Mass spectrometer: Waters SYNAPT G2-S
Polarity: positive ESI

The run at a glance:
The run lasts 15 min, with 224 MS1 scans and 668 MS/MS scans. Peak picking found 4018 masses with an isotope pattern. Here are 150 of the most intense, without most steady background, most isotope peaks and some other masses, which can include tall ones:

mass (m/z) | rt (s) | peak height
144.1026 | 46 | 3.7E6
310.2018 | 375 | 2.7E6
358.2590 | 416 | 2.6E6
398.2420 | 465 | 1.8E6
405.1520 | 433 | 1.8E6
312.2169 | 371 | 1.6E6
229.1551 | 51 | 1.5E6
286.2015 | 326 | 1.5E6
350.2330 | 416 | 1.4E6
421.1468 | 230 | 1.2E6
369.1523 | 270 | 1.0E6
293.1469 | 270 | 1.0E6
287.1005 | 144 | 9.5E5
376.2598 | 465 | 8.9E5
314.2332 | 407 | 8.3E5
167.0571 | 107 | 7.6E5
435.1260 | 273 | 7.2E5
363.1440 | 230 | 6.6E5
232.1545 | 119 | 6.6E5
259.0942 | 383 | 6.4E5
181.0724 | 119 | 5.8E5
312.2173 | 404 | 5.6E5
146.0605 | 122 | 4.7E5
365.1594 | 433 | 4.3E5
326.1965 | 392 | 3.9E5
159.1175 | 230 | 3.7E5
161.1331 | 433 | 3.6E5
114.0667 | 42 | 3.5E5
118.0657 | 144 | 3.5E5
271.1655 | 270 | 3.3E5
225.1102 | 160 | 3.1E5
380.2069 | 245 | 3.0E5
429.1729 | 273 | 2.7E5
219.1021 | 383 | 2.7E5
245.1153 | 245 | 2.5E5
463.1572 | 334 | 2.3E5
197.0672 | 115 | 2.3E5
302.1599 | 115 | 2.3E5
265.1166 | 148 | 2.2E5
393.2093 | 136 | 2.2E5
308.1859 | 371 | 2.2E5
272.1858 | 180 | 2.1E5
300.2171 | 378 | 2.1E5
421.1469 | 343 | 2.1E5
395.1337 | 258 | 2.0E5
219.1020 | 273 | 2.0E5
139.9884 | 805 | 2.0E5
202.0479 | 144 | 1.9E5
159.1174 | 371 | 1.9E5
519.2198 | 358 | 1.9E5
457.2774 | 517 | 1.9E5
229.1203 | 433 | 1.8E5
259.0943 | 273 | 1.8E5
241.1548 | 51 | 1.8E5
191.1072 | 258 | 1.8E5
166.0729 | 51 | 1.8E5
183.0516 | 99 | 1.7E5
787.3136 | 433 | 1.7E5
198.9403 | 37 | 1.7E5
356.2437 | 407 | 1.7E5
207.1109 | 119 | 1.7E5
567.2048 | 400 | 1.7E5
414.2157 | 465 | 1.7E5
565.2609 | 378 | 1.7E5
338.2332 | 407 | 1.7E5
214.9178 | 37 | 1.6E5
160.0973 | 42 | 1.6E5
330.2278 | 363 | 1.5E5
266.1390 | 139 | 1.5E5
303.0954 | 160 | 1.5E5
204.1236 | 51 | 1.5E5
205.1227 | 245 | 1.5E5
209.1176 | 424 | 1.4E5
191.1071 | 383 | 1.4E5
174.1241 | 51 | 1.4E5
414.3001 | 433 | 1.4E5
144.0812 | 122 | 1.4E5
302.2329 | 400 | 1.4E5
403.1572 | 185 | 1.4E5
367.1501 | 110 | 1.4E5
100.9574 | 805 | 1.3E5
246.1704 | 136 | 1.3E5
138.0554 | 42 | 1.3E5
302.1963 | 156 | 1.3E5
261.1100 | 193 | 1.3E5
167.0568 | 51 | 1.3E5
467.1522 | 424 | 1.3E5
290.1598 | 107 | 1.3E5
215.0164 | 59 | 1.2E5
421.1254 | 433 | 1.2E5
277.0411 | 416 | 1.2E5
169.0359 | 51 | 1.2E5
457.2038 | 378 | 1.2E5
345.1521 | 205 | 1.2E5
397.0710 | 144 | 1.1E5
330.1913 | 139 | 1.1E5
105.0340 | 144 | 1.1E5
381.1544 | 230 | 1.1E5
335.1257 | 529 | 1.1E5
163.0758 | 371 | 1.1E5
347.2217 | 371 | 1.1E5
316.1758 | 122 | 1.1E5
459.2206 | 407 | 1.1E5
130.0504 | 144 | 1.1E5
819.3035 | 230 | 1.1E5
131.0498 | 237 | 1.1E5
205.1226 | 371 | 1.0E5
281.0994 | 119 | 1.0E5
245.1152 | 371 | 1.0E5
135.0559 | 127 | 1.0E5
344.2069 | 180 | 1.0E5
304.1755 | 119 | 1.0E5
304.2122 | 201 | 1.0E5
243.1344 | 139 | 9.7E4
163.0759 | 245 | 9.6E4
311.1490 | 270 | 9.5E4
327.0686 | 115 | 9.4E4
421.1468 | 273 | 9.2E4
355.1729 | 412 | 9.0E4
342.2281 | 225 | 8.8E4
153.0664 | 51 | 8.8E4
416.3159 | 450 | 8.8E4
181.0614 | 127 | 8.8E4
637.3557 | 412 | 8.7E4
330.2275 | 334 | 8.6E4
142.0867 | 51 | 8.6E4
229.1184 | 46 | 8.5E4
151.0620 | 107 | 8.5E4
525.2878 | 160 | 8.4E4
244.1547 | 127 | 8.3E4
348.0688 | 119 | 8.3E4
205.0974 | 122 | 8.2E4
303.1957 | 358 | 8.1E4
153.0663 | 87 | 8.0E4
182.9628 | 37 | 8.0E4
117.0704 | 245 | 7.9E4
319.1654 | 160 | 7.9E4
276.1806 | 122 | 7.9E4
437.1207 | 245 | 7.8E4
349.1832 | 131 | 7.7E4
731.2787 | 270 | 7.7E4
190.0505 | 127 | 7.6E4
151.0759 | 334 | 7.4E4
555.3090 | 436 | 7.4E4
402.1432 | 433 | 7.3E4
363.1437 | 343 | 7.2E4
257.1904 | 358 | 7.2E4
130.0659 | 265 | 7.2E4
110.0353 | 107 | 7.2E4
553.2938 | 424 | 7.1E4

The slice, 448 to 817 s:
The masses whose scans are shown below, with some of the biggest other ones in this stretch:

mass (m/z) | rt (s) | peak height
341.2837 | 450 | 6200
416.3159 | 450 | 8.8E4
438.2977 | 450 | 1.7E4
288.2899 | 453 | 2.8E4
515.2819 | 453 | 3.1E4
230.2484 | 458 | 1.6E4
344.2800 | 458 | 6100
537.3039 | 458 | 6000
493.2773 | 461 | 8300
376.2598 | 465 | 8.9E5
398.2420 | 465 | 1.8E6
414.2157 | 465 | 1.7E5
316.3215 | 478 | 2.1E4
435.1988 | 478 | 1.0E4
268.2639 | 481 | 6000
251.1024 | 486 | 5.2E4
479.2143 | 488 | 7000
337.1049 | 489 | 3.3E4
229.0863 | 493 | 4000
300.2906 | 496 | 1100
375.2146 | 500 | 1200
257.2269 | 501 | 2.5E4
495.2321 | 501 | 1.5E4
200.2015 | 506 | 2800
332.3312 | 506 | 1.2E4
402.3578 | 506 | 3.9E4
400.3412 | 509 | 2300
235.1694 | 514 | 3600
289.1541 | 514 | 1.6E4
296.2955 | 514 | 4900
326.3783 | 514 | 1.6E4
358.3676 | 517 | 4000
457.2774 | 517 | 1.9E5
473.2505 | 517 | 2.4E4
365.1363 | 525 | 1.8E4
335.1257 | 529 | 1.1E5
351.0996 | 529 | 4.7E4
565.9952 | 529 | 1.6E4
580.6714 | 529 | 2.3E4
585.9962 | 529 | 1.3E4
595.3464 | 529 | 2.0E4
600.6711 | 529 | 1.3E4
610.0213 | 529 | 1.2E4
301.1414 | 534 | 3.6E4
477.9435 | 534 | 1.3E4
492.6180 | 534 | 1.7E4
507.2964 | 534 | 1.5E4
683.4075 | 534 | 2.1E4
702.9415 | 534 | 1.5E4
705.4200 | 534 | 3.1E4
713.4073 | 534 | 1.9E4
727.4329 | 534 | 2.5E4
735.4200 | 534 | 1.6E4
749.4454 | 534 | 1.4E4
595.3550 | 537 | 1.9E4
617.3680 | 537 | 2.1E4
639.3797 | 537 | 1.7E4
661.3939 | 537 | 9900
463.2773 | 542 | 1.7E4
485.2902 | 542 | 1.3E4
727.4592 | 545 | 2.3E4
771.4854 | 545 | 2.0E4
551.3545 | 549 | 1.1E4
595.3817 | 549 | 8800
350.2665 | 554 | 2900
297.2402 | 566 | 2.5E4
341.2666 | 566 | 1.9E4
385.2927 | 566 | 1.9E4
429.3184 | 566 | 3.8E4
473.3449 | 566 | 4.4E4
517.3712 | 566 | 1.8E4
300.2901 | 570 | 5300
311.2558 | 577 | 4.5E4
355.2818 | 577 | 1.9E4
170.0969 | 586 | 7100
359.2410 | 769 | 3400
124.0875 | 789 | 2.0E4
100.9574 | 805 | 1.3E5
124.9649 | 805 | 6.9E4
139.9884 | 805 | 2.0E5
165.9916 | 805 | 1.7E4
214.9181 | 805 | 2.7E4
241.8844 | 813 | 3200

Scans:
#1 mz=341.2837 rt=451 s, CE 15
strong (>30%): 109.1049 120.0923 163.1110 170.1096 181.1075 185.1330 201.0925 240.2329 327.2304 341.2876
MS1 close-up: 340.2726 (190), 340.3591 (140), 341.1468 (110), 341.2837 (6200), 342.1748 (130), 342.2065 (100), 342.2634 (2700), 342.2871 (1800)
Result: Composition C24H37O+; not identified further. May be an in-source fragment. Some main peaks are unassigned, so the spectrum may be mixed.

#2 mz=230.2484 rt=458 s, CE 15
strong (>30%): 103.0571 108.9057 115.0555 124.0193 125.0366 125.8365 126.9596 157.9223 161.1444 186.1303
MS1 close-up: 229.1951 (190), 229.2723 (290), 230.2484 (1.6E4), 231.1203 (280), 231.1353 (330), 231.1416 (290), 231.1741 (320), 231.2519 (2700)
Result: Best ion formula, uncertain: C14H32NO+. This scan alone may not settle the call. Some main peaks are unassigned, so the spectrum may be mixed.

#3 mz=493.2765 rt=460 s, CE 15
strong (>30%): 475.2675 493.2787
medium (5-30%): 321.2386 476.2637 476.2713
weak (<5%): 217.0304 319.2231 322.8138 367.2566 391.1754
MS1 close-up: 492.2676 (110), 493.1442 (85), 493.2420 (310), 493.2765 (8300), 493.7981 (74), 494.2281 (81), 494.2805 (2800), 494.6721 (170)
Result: Best ion formula, uncertain: C25H42NaO8+.
Peak assignments:
493.2787 = C25H42NaO8+ precursor
475.2675 = C25H40NaO7+ (loss of H2O)
391.1754 = C19H28NaO7+
321.2386 = C18H34NaO3+
319.2231 = C18H32NaO3+

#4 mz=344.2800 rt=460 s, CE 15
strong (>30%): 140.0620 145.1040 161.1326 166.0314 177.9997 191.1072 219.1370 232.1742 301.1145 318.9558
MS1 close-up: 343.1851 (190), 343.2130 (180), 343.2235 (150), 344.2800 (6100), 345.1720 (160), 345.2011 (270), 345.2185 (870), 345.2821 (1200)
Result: Best ion formula, uncertain: C19H38NO4+. This scan alone may not settle the call. Some main peaks are unassigned, so the spectrum may be mixed.

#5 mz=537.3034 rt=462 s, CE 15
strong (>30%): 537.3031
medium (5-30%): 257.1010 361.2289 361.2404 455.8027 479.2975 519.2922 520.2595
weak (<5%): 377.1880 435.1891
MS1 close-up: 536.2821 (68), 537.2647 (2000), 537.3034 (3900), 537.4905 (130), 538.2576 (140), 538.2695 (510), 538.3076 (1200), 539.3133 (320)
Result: Losses from the precursor: H2O to 519.2922. No confident formula. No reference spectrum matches.

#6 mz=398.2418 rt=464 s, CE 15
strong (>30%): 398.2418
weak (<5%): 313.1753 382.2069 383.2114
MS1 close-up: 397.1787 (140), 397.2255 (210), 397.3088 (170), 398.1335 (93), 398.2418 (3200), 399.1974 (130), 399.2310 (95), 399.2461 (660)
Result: Composition C21H33N3NaO3+; not identified further. This ion alone may not settle the call.

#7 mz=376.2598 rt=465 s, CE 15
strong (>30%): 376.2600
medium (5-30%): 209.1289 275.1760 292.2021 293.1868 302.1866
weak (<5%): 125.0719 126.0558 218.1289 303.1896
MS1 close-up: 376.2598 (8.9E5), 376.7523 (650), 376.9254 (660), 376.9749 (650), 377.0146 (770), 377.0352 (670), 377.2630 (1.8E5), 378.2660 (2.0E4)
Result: Elutes with scan 6, and the two masses fit one molecule, C21H33N3O3, as [M+Na]+ there and [M+H]+ here. [M+H]+ of C21H33N3O3, probably CC(C)(C)C(=O)Nc1cc(NC(=O)C(C)(C)C)cc(NC(=O)C(C)(C)C)c1.
Candidates for C21H33N3O3 [M+H]+, with the chance of each:
CC(C)(C)C(=O)Nc1cc(NC(=O)C(C)(C)C)cc(NC(=O)C(C)(C)C)c1: 0.70
not listed: 0.30
Peak assignments:
376.2600 = C21H34N3O3+ precursor
302.1866 = C17H24N3O2+ (loss of C4H10O)
293.1868 = C16H25N2O3+ (loss of C5H9N)
292.2021 = C16H26N3O2+ from *Nc1cc(NC(=O)C(C)(C)C)cc(NC(=O)C(C)(C)C)c1
275.1760 = C16H23N2O2+ from *c1cc(NC(=O)C(C)(C)C)cc(NC(=O)C(C)(C)C)c1
218.1289 = C12H16N3O+
209.1289 = C11H17N2O2+
126.0558 = C6H8NO2+
125.0719 = C6H9N2O+

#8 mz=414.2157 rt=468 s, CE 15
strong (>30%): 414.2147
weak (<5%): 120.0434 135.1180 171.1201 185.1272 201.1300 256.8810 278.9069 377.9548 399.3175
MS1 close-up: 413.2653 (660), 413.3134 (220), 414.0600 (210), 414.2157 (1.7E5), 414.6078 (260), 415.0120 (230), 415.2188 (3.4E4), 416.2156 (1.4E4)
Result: Elutes with scan 7, and the two masses fit one molecule, C21H33N3O3, as [M+H]+ there and [M+K]+ here. The ion is then C21H33KN3O3+.

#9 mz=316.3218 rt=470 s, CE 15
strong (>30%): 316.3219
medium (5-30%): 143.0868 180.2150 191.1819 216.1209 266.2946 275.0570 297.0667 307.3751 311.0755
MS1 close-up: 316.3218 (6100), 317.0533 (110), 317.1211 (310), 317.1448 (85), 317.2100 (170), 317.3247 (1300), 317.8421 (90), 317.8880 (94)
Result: Best ion formula, uncertain: C19H42NO2+. This scan alone may not settle the call. Some main peaks are unassigned, so the spectrum may be mixed.

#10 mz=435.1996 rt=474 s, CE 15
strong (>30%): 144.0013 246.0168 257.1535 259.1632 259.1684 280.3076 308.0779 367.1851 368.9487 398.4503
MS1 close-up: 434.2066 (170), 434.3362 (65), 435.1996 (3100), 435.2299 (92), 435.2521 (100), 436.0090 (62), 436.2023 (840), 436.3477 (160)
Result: Losses from the precursor: C6H8O6 to 259.1684. No confident formula. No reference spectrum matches.

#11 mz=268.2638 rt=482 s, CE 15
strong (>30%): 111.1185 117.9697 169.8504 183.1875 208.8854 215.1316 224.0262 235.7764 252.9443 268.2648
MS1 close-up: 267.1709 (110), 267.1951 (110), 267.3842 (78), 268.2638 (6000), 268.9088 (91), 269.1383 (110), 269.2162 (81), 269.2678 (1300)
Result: No confident formula. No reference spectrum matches.

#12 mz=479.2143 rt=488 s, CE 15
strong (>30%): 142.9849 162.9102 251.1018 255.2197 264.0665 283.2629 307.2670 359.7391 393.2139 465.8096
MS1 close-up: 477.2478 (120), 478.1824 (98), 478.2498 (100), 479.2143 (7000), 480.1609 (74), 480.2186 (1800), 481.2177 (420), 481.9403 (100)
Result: Losses from the precursor: C3H2O3 to 393.2139. No confident formula. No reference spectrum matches.

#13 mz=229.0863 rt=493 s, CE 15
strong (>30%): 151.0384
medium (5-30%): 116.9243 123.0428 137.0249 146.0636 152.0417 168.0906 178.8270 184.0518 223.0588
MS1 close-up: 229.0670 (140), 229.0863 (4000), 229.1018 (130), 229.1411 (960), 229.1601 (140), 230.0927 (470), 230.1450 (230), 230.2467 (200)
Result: Best ion formula, uncertain: C14H13O3+.
Candidates for C14H12O3 [M+H]+, with the chance of each:
oxybenzone, COc1ccc(C(=O)c2ccccc2)c(O)c1: 0.19
not listed: 0.81
Peak assignments:
151.0384 = C8H7O3+ (loss of C6H6)
123.0428 = C7H7O2+

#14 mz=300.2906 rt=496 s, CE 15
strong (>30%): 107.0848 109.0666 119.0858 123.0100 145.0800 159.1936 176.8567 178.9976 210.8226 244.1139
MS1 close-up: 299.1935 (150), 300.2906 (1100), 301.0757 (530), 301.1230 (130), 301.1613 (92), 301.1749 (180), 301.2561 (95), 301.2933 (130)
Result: Best ion formula, uncertain: C18H38NO2+. This scan alone may not settle the call. Some main peaks are unassigned, so the spectrum may be mixed.

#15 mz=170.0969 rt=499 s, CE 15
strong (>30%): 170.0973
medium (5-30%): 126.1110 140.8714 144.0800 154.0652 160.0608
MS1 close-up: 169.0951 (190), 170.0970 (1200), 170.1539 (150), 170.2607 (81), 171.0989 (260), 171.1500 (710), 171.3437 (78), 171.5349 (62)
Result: Composition C12H12N+; not identified further. This scan alone may not settle the call. The spectrum may be mixed.

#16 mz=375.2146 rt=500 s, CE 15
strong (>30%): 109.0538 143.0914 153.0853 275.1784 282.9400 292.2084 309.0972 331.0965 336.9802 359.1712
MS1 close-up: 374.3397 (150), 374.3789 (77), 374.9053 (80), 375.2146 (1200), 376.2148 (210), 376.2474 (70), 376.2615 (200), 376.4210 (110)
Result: Best ion formula, uncertain: C22H31O5+. This spectrum alone may not be enough to confirm it. Some main peaks are unassigned, so the spectrum may be mixed.

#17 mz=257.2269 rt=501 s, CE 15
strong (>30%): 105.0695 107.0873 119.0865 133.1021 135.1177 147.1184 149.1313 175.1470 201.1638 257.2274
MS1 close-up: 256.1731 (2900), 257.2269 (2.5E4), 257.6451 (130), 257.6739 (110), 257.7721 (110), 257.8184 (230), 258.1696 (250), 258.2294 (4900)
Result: Best ion formula, uncertain: C19H29+.
Candidates for C19H28 [M+H]+, with the chance of each:
CC12CCCC=C1CCC1C2=CCC2(C)CCCC12: 0.13
CC12CCCCC1=CCC1C2=CCC2(C)CCCC12: 0.06
not listed: 0.81
Peak assignments:
257.2274 = C19H29+ precursor
201.1638 = C15H21+ (loss of C4H8)
175.1470 = C13H19+ (loss of C6H10)
149.1313 = C11H17+
147.1184 = C11H15+
135.1177 = C10H15+
133.1021 = C10H13+
119.0865 = C9H11+
105.0695 = C8H9+

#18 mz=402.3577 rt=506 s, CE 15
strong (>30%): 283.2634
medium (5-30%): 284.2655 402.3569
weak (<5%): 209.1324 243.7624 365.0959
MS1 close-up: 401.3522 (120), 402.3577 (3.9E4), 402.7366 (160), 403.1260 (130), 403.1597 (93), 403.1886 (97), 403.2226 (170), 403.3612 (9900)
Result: Best ion formula, uncertain: C23H48NO4+.
Peak assignments:
402.3569 = C23H48NO4+ precursor
283.2634 = C18H35O2+

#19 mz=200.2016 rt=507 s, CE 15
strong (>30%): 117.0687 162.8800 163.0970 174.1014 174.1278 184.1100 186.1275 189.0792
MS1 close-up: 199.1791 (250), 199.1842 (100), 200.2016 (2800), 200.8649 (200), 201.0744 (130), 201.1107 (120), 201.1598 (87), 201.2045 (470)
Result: Best ion formula, uncertain: C12H26NO+. This scan alone may not settle the call. Some main peaks are unassigned, so the spectrum may be mixed.

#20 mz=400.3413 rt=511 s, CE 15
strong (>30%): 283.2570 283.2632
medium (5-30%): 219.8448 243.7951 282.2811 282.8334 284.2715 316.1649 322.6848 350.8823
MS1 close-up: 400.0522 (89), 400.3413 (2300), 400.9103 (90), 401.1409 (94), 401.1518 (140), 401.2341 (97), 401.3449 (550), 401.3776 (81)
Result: Best ion formula, uncertain: C23H46NO4+.
Peak assignments:
283.2632 = C18H35O2+
282.2811 = C18H36NO+

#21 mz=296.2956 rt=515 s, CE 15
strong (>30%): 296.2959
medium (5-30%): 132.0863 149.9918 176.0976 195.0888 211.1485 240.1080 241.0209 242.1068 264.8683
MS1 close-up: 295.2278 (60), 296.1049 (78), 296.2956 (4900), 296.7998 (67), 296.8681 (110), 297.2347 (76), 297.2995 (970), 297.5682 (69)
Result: Best ion formula, uncertain: C19H38NO+. May be an in-source fragment.

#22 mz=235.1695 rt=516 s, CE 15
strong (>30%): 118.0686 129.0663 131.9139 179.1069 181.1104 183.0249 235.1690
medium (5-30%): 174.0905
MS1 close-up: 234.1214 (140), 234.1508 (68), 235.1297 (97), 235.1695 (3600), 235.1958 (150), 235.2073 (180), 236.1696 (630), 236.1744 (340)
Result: Best ion formula, uncertain: C15H23O2+. This scan alone may not settle the call. Some main peaks are unassigned, so the spectrum may be mixed.

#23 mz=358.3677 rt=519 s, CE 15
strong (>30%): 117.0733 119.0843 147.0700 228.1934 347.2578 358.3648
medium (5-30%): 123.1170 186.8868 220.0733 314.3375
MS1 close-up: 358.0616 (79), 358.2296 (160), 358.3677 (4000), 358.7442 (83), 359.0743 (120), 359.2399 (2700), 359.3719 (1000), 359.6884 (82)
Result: Best ion formula, uncertain: C22H48NO2+. This scan alone may not settle the call. Some main peaks are unassigned, so the spectrum may be mixed.

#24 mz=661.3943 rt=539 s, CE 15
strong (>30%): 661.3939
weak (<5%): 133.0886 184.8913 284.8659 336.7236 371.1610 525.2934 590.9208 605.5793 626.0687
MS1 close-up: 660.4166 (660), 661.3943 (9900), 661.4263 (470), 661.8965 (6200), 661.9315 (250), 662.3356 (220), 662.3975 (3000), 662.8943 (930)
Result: Best ion formula, uncertain: C35H58NaO10+. This ion alone may not settle the call.

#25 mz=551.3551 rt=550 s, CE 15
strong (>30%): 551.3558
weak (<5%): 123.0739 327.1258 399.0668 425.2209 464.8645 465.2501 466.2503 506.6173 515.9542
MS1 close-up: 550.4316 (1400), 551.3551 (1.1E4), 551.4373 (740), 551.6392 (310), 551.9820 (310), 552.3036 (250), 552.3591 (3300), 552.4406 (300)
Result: Composition C29H52NaO8+; not identified further. This scan alone may not settle the call.

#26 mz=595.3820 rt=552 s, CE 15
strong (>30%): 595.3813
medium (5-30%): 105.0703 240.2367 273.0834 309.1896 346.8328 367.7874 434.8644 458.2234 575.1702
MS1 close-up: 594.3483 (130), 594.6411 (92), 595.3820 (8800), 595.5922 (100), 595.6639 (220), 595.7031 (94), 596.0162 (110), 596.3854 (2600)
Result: Best ion formula, uncertain: C31H56NaO9+. This ion alone may not settle the call.

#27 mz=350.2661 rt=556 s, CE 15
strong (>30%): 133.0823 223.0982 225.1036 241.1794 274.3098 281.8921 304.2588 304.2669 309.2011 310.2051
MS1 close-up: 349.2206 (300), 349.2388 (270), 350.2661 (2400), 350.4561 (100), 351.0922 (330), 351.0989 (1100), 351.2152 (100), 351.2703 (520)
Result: Best ion formula, uncertain: C19H37NNaO3+. This ion alone may not settle the call. Some main peaks are unassigned, so the spectrum may be mixed.

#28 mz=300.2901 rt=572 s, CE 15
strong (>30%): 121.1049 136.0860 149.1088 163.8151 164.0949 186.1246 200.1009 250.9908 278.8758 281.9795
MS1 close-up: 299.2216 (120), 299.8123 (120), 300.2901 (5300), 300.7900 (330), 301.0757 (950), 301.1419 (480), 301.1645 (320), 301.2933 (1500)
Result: Best ion formula, uncertain: C18H38NO2+. Some main peaks are unassigned, so the spectrum may be mixed.

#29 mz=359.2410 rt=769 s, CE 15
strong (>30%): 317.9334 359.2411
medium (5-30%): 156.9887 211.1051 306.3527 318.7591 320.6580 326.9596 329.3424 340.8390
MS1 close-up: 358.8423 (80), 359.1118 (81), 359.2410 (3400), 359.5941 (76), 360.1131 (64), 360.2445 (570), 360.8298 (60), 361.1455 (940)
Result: No confident formula. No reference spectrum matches.

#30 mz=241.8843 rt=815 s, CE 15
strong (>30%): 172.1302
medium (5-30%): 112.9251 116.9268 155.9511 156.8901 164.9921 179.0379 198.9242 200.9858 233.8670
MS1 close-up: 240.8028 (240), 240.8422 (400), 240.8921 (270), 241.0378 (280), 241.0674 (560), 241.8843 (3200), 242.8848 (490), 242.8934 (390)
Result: No confident formula. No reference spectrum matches.

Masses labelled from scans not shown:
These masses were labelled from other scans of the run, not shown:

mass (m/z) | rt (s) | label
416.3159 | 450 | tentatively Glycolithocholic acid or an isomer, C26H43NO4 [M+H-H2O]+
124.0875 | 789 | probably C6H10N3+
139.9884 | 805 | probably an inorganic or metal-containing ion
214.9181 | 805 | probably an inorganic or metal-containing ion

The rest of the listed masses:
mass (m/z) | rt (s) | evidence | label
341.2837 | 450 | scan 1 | probably C24H37O+ (the spectrum may be mixed)
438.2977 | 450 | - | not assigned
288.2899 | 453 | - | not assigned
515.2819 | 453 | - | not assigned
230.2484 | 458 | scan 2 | tentatively C14H32NO+ (the spectrum may be mixed)
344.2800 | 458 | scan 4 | tentatively C19H38NO4+ (the spectrum may be mixed)
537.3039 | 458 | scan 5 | not assigned
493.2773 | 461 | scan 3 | tentatively C25H42NaO8+
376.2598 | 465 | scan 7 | likely CC(C)(C)C(=O)Nc1cc(NC(=O)C(C)(C)C)cc(NC(=O)C(C)(C)C)c1, C21H33N3O3 [M+H]+, usually a lab contaminant
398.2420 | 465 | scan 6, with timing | probably [M+Na]+ of the molecule that gives 376.2598 (C21H33N3O3), usually a lab contaminant
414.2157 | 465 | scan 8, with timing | probably [M+K]+ of the molecule that gives 376.2598 (C21H33N3O3), usually a lab contaminant
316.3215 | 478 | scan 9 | tentatively C19H42NO2+ (the spectrum may be mixed)
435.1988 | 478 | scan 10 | not assigned
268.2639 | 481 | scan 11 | not assigned
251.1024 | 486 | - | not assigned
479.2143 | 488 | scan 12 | not assigned
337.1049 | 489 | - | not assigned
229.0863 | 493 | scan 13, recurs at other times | tentatively C14H13O3+ (perhaps background, or a peak's tail)
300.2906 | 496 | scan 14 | tentatively C18H38NO2+ (the spectrum may be mixed)
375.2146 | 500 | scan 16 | tentatively C22H31O5+ (the spectrum may be mixed)
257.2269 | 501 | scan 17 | tentatively C19H29+
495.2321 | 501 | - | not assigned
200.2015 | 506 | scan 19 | tentatively C12H26NO+ (the spectrum may be mixed)
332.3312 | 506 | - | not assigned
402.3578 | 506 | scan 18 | tentatively C23H48NO4+
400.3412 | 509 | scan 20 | tentatively C23H46NO4+
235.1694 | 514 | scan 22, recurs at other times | tentatively C15H23O2+ (the spectrum may be mixed) (perhaps background, or a peak's tail)
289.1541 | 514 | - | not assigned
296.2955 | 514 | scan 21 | tentatively C19H38NO+
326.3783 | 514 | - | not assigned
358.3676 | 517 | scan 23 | tentatively C22H48NO2+ (the spectrum may be mixed)
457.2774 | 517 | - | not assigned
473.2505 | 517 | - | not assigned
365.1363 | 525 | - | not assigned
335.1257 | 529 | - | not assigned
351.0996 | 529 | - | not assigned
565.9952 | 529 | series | probably an ethoxylated polymer, one of a series with steps of C2H4O
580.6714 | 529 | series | probably an ethoxylated polymer, one of a series with steps of C2H4O
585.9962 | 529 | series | probably an ethoxylated polymer, one of a series with steps of C2H4O
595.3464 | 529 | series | probably an ethoxylated polymer, one of a series with steps of C2H4O
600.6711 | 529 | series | probably an ethoxylated polymer, one of a series with steps of C2H4O
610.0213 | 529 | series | probably an ethoxylated polymer, one of a series with steps of C2H4O
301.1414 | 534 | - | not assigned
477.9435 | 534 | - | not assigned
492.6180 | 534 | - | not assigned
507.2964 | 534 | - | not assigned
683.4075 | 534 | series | probably an ethoxylated polymer, one of a series with steps of C2H4O
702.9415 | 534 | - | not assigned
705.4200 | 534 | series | probably an ethoxylated polymer, one of a series with steps of C2H4O
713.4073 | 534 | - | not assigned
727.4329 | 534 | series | probably an ethoxylated polymer, one of a series with steps of C2H4O
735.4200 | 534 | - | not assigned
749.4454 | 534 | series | probably an ethoxylated polymer, one of a series with steps of C2H4O
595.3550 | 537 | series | probably an ethoxylated polymer, one of a series with steps of C2H4O
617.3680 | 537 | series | probably an ethoxylated polymer, one of a series with steps of C2H4O
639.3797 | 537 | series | probably an ethoxylated polymer, one of a series with steps of C2H4O
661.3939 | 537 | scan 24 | tentatively C35H58NaO10+, in a PEG-type series, so probably a contaminant
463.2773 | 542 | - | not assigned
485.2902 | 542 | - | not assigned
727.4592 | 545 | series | probably an ethoxylated polymer, one of a series with steps of C2H4O
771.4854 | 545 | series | probably an ethoxylated polymer, one of a series with steps of C2H4O
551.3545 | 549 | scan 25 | probably C29H52NaO8+, in a PEG-type series, so probably a contaminant
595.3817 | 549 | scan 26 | tentatively C31H56NaO9+, in a PEG-type series, so probably a contaminant
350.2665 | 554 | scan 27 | tentatively C19H37NNaO3+ (the spectrum may be mixed)
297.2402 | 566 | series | probably an ethoxylated polymer, one of a series with steps of C2H4O
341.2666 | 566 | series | probably an ethoxylated polymer, one of a series with steps of C2H4O
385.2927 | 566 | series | probably an ethoxylated polymer, one of a series with steps of C2H4O
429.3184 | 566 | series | probably an ethoxylated polymer, one of a series with steps of C2H4O
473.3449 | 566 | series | probably an ethoxylated polymer, one of a series with steps of C2H4O
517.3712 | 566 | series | probably an ethoxylated polymer, one of a series with steps of C2H4O
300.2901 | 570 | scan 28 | tentatively C18H38NO2+ (the spectrum may be mixed)
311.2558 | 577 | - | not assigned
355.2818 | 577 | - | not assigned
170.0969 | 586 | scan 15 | probably C12H12N+ (the spectrum may be mixed)
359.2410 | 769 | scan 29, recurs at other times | not assigned (perhaps background, or a peak's tail)
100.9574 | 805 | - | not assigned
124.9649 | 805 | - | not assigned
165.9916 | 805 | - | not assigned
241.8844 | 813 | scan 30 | not assigned

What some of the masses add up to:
- At 465 s, 3 masses probably come from one molecule, likely CC(C)(C)C(=O)Nc1cc(NC(=O)C(C)(C)C)cc(NC(=O)C(C)(C)C)c1 (C21H33N3O3), usually a lab contaminant: 376.2598 [M+H]+, 398.2420 [M+Na]+ and 414.2157 [M+K]+.